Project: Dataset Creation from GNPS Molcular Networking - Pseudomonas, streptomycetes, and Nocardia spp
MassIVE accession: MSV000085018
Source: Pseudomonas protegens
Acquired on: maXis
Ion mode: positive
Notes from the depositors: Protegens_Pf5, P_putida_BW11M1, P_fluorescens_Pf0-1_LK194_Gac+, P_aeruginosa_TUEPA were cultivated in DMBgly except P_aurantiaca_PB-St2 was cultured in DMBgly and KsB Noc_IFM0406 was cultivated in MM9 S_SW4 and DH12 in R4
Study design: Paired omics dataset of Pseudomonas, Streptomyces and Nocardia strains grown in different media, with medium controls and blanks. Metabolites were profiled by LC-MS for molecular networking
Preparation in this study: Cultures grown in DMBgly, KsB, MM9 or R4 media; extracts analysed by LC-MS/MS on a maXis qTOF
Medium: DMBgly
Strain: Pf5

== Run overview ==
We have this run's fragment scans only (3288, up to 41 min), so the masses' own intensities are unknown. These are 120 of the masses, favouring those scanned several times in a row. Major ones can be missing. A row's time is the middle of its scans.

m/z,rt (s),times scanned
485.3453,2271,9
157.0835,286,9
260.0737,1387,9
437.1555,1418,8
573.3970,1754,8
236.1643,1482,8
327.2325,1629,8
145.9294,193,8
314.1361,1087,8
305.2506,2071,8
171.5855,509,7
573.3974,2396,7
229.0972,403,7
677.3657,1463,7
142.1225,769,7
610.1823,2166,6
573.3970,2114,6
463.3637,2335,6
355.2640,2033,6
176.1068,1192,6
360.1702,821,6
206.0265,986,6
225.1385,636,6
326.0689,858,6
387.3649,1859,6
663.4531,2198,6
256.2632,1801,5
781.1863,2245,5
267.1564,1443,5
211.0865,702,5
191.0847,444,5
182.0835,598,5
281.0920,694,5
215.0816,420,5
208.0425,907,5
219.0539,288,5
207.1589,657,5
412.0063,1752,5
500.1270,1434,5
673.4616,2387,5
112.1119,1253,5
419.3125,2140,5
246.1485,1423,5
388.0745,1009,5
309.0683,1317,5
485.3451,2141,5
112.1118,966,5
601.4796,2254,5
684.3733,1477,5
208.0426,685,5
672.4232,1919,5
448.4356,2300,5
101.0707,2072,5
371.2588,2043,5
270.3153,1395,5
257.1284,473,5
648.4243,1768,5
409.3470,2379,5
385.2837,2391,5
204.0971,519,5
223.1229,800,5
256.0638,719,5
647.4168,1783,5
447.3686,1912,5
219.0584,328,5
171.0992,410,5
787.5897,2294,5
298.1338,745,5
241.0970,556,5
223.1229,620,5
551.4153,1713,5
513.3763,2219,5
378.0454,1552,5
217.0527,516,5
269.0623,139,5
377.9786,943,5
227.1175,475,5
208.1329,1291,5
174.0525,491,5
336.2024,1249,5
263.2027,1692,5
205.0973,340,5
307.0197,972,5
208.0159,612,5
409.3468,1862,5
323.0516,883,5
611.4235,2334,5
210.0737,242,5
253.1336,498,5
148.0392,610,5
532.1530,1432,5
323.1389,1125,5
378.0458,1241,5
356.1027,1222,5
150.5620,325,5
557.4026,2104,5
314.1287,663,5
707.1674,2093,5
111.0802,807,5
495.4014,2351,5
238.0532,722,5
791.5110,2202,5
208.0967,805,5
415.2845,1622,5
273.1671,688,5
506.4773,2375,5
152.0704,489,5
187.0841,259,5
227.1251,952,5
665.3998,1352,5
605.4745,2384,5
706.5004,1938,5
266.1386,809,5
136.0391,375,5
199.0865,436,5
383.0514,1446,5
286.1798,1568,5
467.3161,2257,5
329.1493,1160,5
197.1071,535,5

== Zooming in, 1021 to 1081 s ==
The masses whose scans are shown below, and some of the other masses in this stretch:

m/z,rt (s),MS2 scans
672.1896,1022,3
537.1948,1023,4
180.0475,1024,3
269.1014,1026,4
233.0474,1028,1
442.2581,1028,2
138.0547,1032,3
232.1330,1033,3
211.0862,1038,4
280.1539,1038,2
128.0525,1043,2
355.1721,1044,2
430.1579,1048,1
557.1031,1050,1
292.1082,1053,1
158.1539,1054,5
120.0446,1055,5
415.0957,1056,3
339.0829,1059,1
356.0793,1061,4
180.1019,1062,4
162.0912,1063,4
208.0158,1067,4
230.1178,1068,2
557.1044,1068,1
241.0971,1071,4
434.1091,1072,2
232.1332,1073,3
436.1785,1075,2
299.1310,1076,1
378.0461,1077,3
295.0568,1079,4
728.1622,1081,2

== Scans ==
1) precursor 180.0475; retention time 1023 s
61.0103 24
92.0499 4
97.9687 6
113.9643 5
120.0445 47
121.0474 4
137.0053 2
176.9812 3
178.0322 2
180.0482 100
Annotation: Likely formula C9H9NOS ([M+H]+, ion C9H10NOS+). Confidence 0.95.
Assigned peaks:
- 61.0103: C2H5S+
- 92.0499: C6H6N+ loss of C3H4OS
- 97.9687: C3NOS+ loss of C6H10
- 120.0445: C7H6NO+ loss of C2H4S
- 137.0053: C7H5OS+ loss of C2H5N
- 180.0482: C9H10NOS+ (precursor)
Chance of each structure for C9H9NOS [M+H]+:
- 2-(4,5-dihydro-1,3-thiazol-2-yl)phenol, Oc1ccccc1C1=NCCS1 (in silico) (17%)
- not listed (83%)

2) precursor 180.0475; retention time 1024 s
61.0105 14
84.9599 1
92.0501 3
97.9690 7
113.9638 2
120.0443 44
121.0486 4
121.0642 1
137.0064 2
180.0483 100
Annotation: Likely formula C9H9NOS ([M+H]+, ion C9H10NOS+). Confidence 0.96.
Assigned peaks:
- 61.0105: C2H5S+
- 92.0501: C6H6N+ loss of C3H4OS
- 97.9690: C3NOS+ loss of C6H10
- 120.0443: C7H6NO+ loss of C2H4S
- 137.0064: C7H5OS+ loss of C2H5N
- 180.0483: C9H10NOS+ (precursor)
Chance of each structure for C9H9NOS [M+H]+:
- 2-(4,5-dihydro-1,3-thiazol-2-yl)phenol, Oc1ccccc1C1=NCCS1 (in silico) (17%)
- not listed (83%)

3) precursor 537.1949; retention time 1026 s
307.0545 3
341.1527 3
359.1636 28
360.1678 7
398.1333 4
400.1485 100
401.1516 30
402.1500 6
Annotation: Tentative formulas, best first: C25H30N4NaO8+ 0.10. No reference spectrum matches.

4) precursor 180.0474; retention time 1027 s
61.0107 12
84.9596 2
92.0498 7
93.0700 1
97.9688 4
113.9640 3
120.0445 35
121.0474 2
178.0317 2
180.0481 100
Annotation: Likely formula C9H9NOS ([M+H]+, ion C9H10NOS+). Confidence 0.97.
Assigned peaks:
- 61.0107: C2H5S+
- 92.0498: C6H6N+ loss of C3H4OS
- 97.9688: C3NOS+ loss of C6H10
- 120.0445: C7H6NO+ loss of C2H4S
- 180.0481: C9H10NOS+ (precursor)
Chance of each structure for C9H9NOS [M+H]+:
- 2-(4,5-dihydro-1,3-thiazol-2-yl)phenol, Oc1ccccc1C1=NCCS1 (in silico) (17%)
- not listed (83%)

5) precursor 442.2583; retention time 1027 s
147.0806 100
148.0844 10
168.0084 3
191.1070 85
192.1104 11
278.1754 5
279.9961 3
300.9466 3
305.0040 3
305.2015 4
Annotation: Tentative composition C26H36NO5+. Confidence 0.89.
Assigned peaks:
- 147.0806: C10H11O+
- 191.1070: C12H15O2+
- 278.1754: C16H24NO3+

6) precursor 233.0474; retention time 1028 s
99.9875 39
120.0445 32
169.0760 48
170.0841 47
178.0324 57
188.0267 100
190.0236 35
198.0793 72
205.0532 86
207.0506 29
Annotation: Likely formula C12H9ClN2O ([M+H]+, ion C12H10ClN2O+). Confidence 0.81.
Assigned peaks:
- 120.0445: C7H6NO+
- 169.0760: C11H9N2+ loss of CHClO
- 170.0841: C11H10N2+•
- 188.0267: C11H7ClN+ loss of CH3NO
- 198.0793: C12H10N2O+•
- 205.0532: C11H10ClN2+ loss of CO

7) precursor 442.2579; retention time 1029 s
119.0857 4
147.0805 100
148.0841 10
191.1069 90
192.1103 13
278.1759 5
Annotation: Tentative composition C26H36NO5+. Confidence 0.89.
Assigned peaks:
- 119.0857: C9H11+
- 147.0805: C10H11O+
- 191.1069: C12H15O2+
- 278.1759: C16H24NO3+

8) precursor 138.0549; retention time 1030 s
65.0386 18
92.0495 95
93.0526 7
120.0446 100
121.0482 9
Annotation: The ion is C7H8NO2+. Confidence 1.00.
Assigned peaks:
- 65.0386: C5H5+ loss of C2H3NO2
- 92.0495: C6H6N+ loss of CH2O2
- 120.0446: C7H6NO+ loss of H2O

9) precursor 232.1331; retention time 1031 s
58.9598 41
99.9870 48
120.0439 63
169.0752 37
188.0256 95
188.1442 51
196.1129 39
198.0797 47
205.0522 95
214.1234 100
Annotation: The ion is C14H18NO2+. Much of the strong signal is not assigned to this ion.

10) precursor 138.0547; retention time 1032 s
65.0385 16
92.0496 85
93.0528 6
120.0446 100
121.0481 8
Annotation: The ion is C7H8NO2+. Confidence 1.00. Class: Benzene and substituted derivatives.
Assigned peaks:
- 65.0385: C5H5+ loss of C2H3NO2
- 92.0496: C6H6N+ loss of CH2O2
- 120.0446: C7H6NO+ loss of H2O

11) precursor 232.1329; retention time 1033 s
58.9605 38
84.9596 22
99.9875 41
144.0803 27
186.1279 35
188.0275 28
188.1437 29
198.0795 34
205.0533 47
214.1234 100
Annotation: Likely formula C14H17NO2 ([M+H]+, ion C14H18NO2+).

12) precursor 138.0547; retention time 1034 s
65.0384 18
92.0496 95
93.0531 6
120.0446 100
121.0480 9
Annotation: The ion is C7H8NO2+. Confidence 1.00.
Assigned peaks:
- 65.0384: C5H5+ loss of C2H3NO2
- 92.0496: C6H6N+ loss of CH2O2
- 120.0446: C7H6NO+ loss of H2O

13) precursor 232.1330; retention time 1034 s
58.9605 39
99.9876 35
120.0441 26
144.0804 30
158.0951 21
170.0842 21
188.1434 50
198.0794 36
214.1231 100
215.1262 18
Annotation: Likely formula C14H17NO2 ([M+H]+, ion C14H18NO2+). Confidence 0.91.
Assigned peaks:
- 120.0441: C7H6NO+
- 144.0804: C10H10N+ loss of C4H8O2
- 188.1434: C13H18N+ loss of CO2
- 214.1231: C14H16NO+ loss of H2O

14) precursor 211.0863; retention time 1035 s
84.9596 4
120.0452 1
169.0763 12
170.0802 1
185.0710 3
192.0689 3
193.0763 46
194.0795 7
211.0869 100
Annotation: [M+H]+ of C13H10N2O; a weak lead is 1-acetyl beta carboline, CC(=O)c1nccc2c1[nH]c1ccccc12 or something close to it. Confidence 0.58. Class: Harmala alkaloids.
Assigned peaks:
- 169.0763: C11H9N2+ loss of C2H2O
- 185.0710: C11H9N2O+ loss of C2H2
- 193.0763: C13H9N2+ loss of H2O
- 211.0869: C13H11N2O+ (precursor)
Chance of each structure for C13H10N2O [M+H]+:
- 1-acetyl beta carboline, CC(=O)c1nccc2c1[nH]c1ccccc12 (35%)
- 1-perimidin-4-ylideneethanol, CC(O)=c1ccc2cccc3ncnc1c23 (7%)
- not listed (58%)

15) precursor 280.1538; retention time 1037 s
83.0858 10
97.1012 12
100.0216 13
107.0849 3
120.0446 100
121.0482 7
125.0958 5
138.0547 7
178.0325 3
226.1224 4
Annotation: The ion is C15H22NO4+. Confidence 1.00.
Assigned peaks:
- 83.0858: C6H11+
- 97.1012: C7H13+
- 120.0446: C7H6NO+
- 125.0958: C8H13O+
- 138.0547: C7H8NO2+

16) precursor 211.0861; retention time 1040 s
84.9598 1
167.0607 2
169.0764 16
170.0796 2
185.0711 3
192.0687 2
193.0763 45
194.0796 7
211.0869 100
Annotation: Level 2: 1-acetyl beta carboline | C13H10N2O | [M+H]+ | CC(=O)c1nccc2c1[nH]c1ccccc12.
Assigned peaks:
- 167.0607: C11H7N2+ loss of C2H4O
- 169.0764: C11H9N2+ loss of C2H2O
- 185.0711: C11H9N2O+ loss of C2H2
- 193.0763: C13H9N2+ loss of H2O
- 211.0869: C13H11N2O+ (precursor)

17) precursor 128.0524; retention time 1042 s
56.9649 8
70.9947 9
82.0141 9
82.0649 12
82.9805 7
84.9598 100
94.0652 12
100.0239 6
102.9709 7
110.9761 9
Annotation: Tentative composition C6H10NS+. Much of the strong signal is not assigned to this ion.

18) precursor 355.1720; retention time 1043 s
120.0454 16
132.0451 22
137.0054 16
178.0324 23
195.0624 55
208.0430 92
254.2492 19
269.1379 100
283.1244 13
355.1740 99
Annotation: The ion is C16H28NaO7+. A better scan would help confirm this.

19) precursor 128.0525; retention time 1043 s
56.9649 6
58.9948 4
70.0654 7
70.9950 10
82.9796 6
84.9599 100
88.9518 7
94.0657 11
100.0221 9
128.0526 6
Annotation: Likely formula C6H9NS ([M+H]+, ion C6H10NS+). Much of the strong signal is not assigned to this ion.

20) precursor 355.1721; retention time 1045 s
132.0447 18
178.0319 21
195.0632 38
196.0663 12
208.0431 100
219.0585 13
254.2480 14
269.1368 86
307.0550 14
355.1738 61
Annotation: The ion is C16H28NaO7+. A better scan would help confirm this.

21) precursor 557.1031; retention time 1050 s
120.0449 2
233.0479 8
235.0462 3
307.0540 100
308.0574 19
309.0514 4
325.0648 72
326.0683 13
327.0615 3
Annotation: Tentative formulas, best first: C25H21N2O13+ 0.19. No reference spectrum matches.

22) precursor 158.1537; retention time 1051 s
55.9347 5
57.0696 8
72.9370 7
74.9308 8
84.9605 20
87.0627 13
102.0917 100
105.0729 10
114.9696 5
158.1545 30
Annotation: Likely formula C9H19NO ([M+H]+, ion C9H20NO+). Confidence 0.77.
Assigned peaks:
- 57.0696: C4H9+
- 102.0917: C5H12NO+ loss of C4H8
- 158.1545: C9H20NO+ (precursor)

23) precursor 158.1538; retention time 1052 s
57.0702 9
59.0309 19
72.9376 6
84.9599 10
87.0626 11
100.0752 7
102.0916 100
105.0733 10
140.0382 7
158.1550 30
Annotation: Tentative composition C9H20NO+. Confidence 0.87.
Assigned peaks:
- 57.0702: C4H9+
- 100.0752: C5H10NO+ loss of C4H10
- 102.0916: C5H12NO+ loss of C4H8
- 158.1550: C9H20NO+ (precursor)

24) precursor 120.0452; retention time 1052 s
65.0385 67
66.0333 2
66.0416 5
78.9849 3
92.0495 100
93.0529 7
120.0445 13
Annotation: Losses from the precursor: CO to 92.0495. Low-mass fragments fit 92.0495 C6H6N+, 65.0385 C5H5+. No formula scored well. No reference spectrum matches.

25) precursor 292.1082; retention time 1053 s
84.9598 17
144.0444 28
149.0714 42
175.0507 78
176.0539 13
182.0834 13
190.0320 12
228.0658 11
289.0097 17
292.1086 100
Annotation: Likely formula C17H13N3O2 ([M+H]+, ion C17H14N3O2+). A better scan would help confirm this. Confidence 0.86.
Assigned peaks:
- 144.0444: C9H6NO+
- 149.0714: C8H9N2O+
- 175.0507: C9H7N2O2+
- 182.0834: C12H10N2+•
- 292.1086: C17H14N3O2+ (precursor)

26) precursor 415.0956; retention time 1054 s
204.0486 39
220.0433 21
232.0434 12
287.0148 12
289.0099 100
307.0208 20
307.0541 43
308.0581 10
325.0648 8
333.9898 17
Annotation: Tentative formulas, best first: C14H20N2NaO11+ 0.15. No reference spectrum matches.

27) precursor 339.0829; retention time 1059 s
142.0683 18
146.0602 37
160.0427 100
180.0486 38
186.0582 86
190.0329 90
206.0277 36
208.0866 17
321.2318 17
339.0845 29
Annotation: [M+H]+ of C15H18N2O3S2; probably Pyochelin Methyl Ester, COC(=O)C1CSC(C2CSC(c3ccccc3O)=N2)N1C or a near isomer. Confidence 0.78.
Assigned peaks:
- 142.0683: C7H12NS+
- 146.0602: C9H8NO+
- 160.0427: C6H10NO2S+
- 180.0486: C9H10NOS+
- 186.0582: C8H12NO2S+
- 190.0329: C10H8NOS+
- 206.0277: C10H8NO2S+
- 339.0845: C15H19N2O3S2+ (precursor)
Chance of each structure for C15H18N2O3S2 [M+H]+:
- Pyochelin Methyl Ester, COC(=O)C1CSC(C2CSC(c3ccccc3O)=N2)N1C (32%)
- Thiazostatin B, CN1C(C2CSC(c3ccccc3O)=N2)SCC1(C)C(=O)O (27%)
- not listed (41%)

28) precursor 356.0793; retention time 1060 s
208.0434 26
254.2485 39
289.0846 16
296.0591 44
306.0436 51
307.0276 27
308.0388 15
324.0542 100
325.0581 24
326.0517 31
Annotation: Likely formula C18H14ClN3O3 ([M+H]+, ion C18H15ClN3O3+). Confidence 0.97.
Assigned peaks:
- 289.0846: C17H11N3O2+•
- 296.0591: C16H11ClN3O+ loss of C2H4O2
- 306.0436: C17H9ClN3O+
- 307.0276: C17H8ClN2O2+
- 324.0542: C17H11ClN3O2+ loss of CH4O

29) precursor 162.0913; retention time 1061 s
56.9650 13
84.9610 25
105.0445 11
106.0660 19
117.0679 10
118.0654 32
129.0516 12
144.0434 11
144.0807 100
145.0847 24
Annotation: Likely formula C10H11NO ([M+H]+, ion C10H12NO+). Confidence 0.91.
Assigned peaks:
- 106.0660: C7H8N+ loss of C3H4O
- 118.0654: C8H8N+ loss of C2H4O
- 144.0807: C10H10N+ loss of H2O

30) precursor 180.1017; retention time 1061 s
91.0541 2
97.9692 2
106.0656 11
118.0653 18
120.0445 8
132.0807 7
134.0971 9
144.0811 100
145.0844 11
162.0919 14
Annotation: Likely formula C10H13NO2 ([M+H]+, ion C10H14NO2+). Confidence 0.99.
Assigned peaks:
- 106.0656: C7H8N+ loss of C3H6O2
- 118.0653: C8H8N+ loss of C2H6O2
- 120.0445: C7H6NO+ loss of C3H8O
- 132.0807: C9H10N+ loss of CH4O2
- 134.0971: C9H12N+ loss of CH2O2
- 144.0811: C10H10N+ loss of 2 H2O
- 162.0919: C10H12NO+ loss of H2O
Chance of each structure for C10H13NO2 [M+H]+:
- 2-(propylamino)benzoic acid, CCCNc1ccccc1C(=O)O (17%)
- not listed (83%)

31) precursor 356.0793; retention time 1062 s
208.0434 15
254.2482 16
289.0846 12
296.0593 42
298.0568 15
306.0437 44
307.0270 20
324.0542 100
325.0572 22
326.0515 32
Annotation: Likely formula C18H14ClN3O3 ([M+H]+, ion C18H15ClN3O3+). Confidence 0.98.
Assigned peaks:
- 289.0846: C17H11N3O2+•
- 296.0593: C16H11ClN3O+ loss of C2H4O2
- 306.0437: C17H9ClN3O+
- 307.0270: C17H8ClN2O2+
- 324.0542: C17H11ClN3O2+ loss of CH4O

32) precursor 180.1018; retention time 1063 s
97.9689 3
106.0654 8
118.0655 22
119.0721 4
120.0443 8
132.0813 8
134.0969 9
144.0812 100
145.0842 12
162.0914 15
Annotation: Likely formula C10H13NO2 ([M+H]+, ion C10H14NO2+). Confidence 0.99.
Assigned peaks:
- 106.0654: C7H8N+ loss of C3H6O2
- 118.0655: C8H8N+ loss of C2H6O2
- 120.0443: C7H6NO+ loss of C3H8O
- 132.0813: C9H10N+ loss of CH4O2
- 134.0969: C9H12N+ loss of CH2O2
- 144.0812: C10H10N+ loss of 2 H2O
- 162.0914: C10H12NO+ loss of H2O
Chance of each structure for C10H13NO2 [M+H]+:
- 2-(propylamino)benzoic acid, CCCNc1ccccc1C(=O)O (17%)
- not listed (83%)

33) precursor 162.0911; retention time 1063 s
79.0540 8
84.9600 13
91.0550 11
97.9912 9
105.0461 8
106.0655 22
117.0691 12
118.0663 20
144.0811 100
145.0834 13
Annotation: Elutes with scan 30, and the two masses fit one molecule, C10H13NO2, as [M+H]+ there and [M+H-H2O]+ here. The ion is then C10H12NO+.
Assigned peaks:
- 79.0540: C6H7+ loss of C4H5NO
- 91.0550: C7H7+ loss of C3H5NO
- 106.0655: C7H8N+ loss of C3H4O
- 117.0691: C9H9+ loss of CH3NO
- 118.0663: C8H8N+ loss of C2H4O
- 144.0811: C10H10N+ loss of H2O
Chance of each structure for C10H11NO [M+H]+:
- Dereplicator Identification - Pediculine, CC1C=C(CO)c2ccncc21 (11%)
- CC1C=Cc2c(CO)cncc21 (in silico) (8%)
- not listed (81%)

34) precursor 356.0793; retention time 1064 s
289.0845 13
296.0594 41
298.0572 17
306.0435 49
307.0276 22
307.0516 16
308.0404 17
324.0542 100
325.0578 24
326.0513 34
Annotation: Likely formula C18H14ClN3O3 ([M+H]+, ion C18H15ClN3O3+). Confidence 0.98.
Assigned peaks:
- 289.0845: C17H11N3O2+•
- 296.0594: C16H11ClN3O+ loss of C2H4O2
- 306.0435: C17H9ClN3O+
- 307.0276: C17H8ClN2O2+
- 307.0516: C17H10ClN3O+•
- 324.0542: C17H11ClN3O2+ loss of CH4O

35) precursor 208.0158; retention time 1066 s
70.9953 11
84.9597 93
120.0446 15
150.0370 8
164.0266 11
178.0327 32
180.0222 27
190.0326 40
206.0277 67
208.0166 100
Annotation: The ion is C10H7ClNO2+. A better scan would help confirm this. Much of the strong signal is not assigned to this ion.

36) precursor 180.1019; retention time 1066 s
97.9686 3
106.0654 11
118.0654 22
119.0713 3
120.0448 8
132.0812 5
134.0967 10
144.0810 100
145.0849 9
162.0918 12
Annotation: Likely formula C10H13NO2 ([M+H]+, ion C10H14NO2+). Confidence 0.99.
Assigned peaks:
- 106.0654: C7H8N+ loss of C3H6O2
- 118.0654: C8H8N+ loss of C2H6O2
- 120.0448: C7H6NO+ loss of C3H8O
- 132.0812: C9H10N+ loss of CH4O2
- 134.0967: C9H12N+ loss of CH2O2
- 144.0810: C10H10N+ loss of 2 H2O
- 162.0918: C10H12NO+ loss of H2O
Chance of each structure for C10H13NO2 [M+H]+:
- 2-(propylamino)benzoic acid, CCCNc1ccccc1C(=O)O (17%)
- not listed (83%)

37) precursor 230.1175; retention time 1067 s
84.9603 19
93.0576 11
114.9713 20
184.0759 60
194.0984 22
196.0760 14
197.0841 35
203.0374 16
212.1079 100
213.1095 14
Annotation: Losses from the precursor: H2O to 212.1079, C2H6O to 184.0759. Tentative formulas, best first: C14H16NO2+ 0.93. Top candidate: [M+H]+ of C14H15NO2. Assuming C14H16NO2+: assigned ions: 212.1079 C14H14NO+, 196.0760 C13H10NO+, 184.0759 C12H10NO+. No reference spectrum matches.

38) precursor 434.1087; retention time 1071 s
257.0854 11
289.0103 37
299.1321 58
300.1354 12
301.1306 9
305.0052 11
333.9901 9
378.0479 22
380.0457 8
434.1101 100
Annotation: Tentative composition C21H22ClFN3O2S+.

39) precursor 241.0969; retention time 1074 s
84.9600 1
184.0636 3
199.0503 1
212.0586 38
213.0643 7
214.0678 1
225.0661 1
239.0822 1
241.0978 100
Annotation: Likely formula C14H12N2O2 ([M+H]+, ion C14H13N2O2+). Confidence 0.88.
Assigned peaks:
- 212.0586: C12H8N2O2+•
- 241.0978: C14H13N2O2+ (precursor)

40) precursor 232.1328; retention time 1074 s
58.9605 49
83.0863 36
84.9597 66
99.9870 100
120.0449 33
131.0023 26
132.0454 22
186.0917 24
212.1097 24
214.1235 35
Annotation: Tentative composition C14H18NO2+. Much of the strong signal is not assigned to this ion.

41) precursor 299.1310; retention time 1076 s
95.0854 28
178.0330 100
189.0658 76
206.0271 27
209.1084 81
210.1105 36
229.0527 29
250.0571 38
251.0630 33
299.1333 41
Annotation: Low-mass fragments fit 95.0854 C7H11+. No formula scored well. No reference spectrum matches.

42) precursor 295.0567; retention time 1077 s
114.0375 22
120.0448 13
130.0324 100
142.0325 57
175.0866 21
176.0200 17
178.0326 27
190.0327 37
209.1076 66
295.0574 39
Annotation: Tentative composition C13H15N2O2S2+. Confidence 0.56.
Assigned peaks:
- 114.0375: C5H8NS+
- 120.0448: C7H6NO+
- 130.0324: C5H8NOS+
- 142.0325: C6H8NOS+
- 175.0866: C10H11N2O+
- 176.0200: C6H10NOS2+
- 178.0326: C9H8NOS+
- 190.0327: C10H8NOS+
- 295.0574: C13H15N2O2S2+ (precursor)

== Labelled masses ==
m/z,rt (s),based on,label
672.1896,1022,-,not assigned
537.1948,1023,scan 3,not assigned
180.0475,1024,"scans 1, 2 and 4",probably C9H9NOS [M+H]+
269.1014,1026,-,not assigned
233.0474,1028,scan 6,probably C12H9ClN2O [M+H]+
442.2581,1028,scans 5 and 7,tentatively C26H36NO5+
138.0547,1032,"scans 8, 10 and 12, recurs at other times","C7H8NO2+ (perhaps background, or a peak's tail)"
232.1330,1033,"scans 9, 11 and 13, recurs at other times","probably C14H17NO2 [M+H]+ (perhaps background, or a peak's tail)"
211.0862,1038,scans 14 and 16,"putatively 1-acetyl beta carboline, C13H10N2O [M+H]+"
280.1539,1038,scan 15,C15H22NO4+
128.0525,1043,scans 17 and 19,probably C6H9NS [M+H]+ (the spectrum may be mixed)
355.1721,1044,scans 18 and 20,probably C16H28NaO7+
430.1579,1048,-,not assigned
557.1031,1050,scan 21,not assigned
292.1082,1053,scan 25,probably C17H13N3O2 [M+H]+
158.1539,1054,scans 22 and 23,probably C9H19NO [M+H]+
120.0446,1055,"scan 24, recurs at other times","not assigned (perhaps background, or a peak's tail)"
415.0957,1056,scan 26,not assigned
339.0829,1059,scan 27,"likely Pyochelin Methyl Ester or an isomer, C15H18N2O3S2 [M+H]+"
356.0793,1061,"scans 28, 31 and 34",probably C18H14ClN3O3 [M+H]+
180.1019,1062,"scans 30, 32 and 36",probably C10H13NO2 [M+H]+
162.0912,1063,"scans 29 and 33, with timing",probably [M+H-H2O]+ of the molecule that gives 180.1019 (C10H13NO2)
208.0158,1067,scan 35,probably C10H7ClNO2+ (the spectrum may be mixed)
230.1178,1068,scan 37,not assigned
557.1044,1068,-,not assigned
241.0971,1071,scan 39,probably C14H12N2O2 [M+H]+
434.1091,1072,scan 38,tentatively C21H22ClFN3O2S+
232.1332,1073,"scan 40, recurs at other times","tentatively C14H18NO2+ (the spectrum may be mixed) (perhaps background, or a peak's tail)"
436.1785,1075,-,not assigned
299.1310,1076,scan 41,not assigned
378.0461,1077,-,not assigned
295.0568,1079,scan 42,tentatively C13H15N2O2S2+
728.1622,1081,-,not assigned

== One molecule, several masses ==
- At 1062 s, 2 masses probably come from one molecule, C10H13NO2: 180.1019 [M+H]+ and 162.0912 [M+H-H2O]+.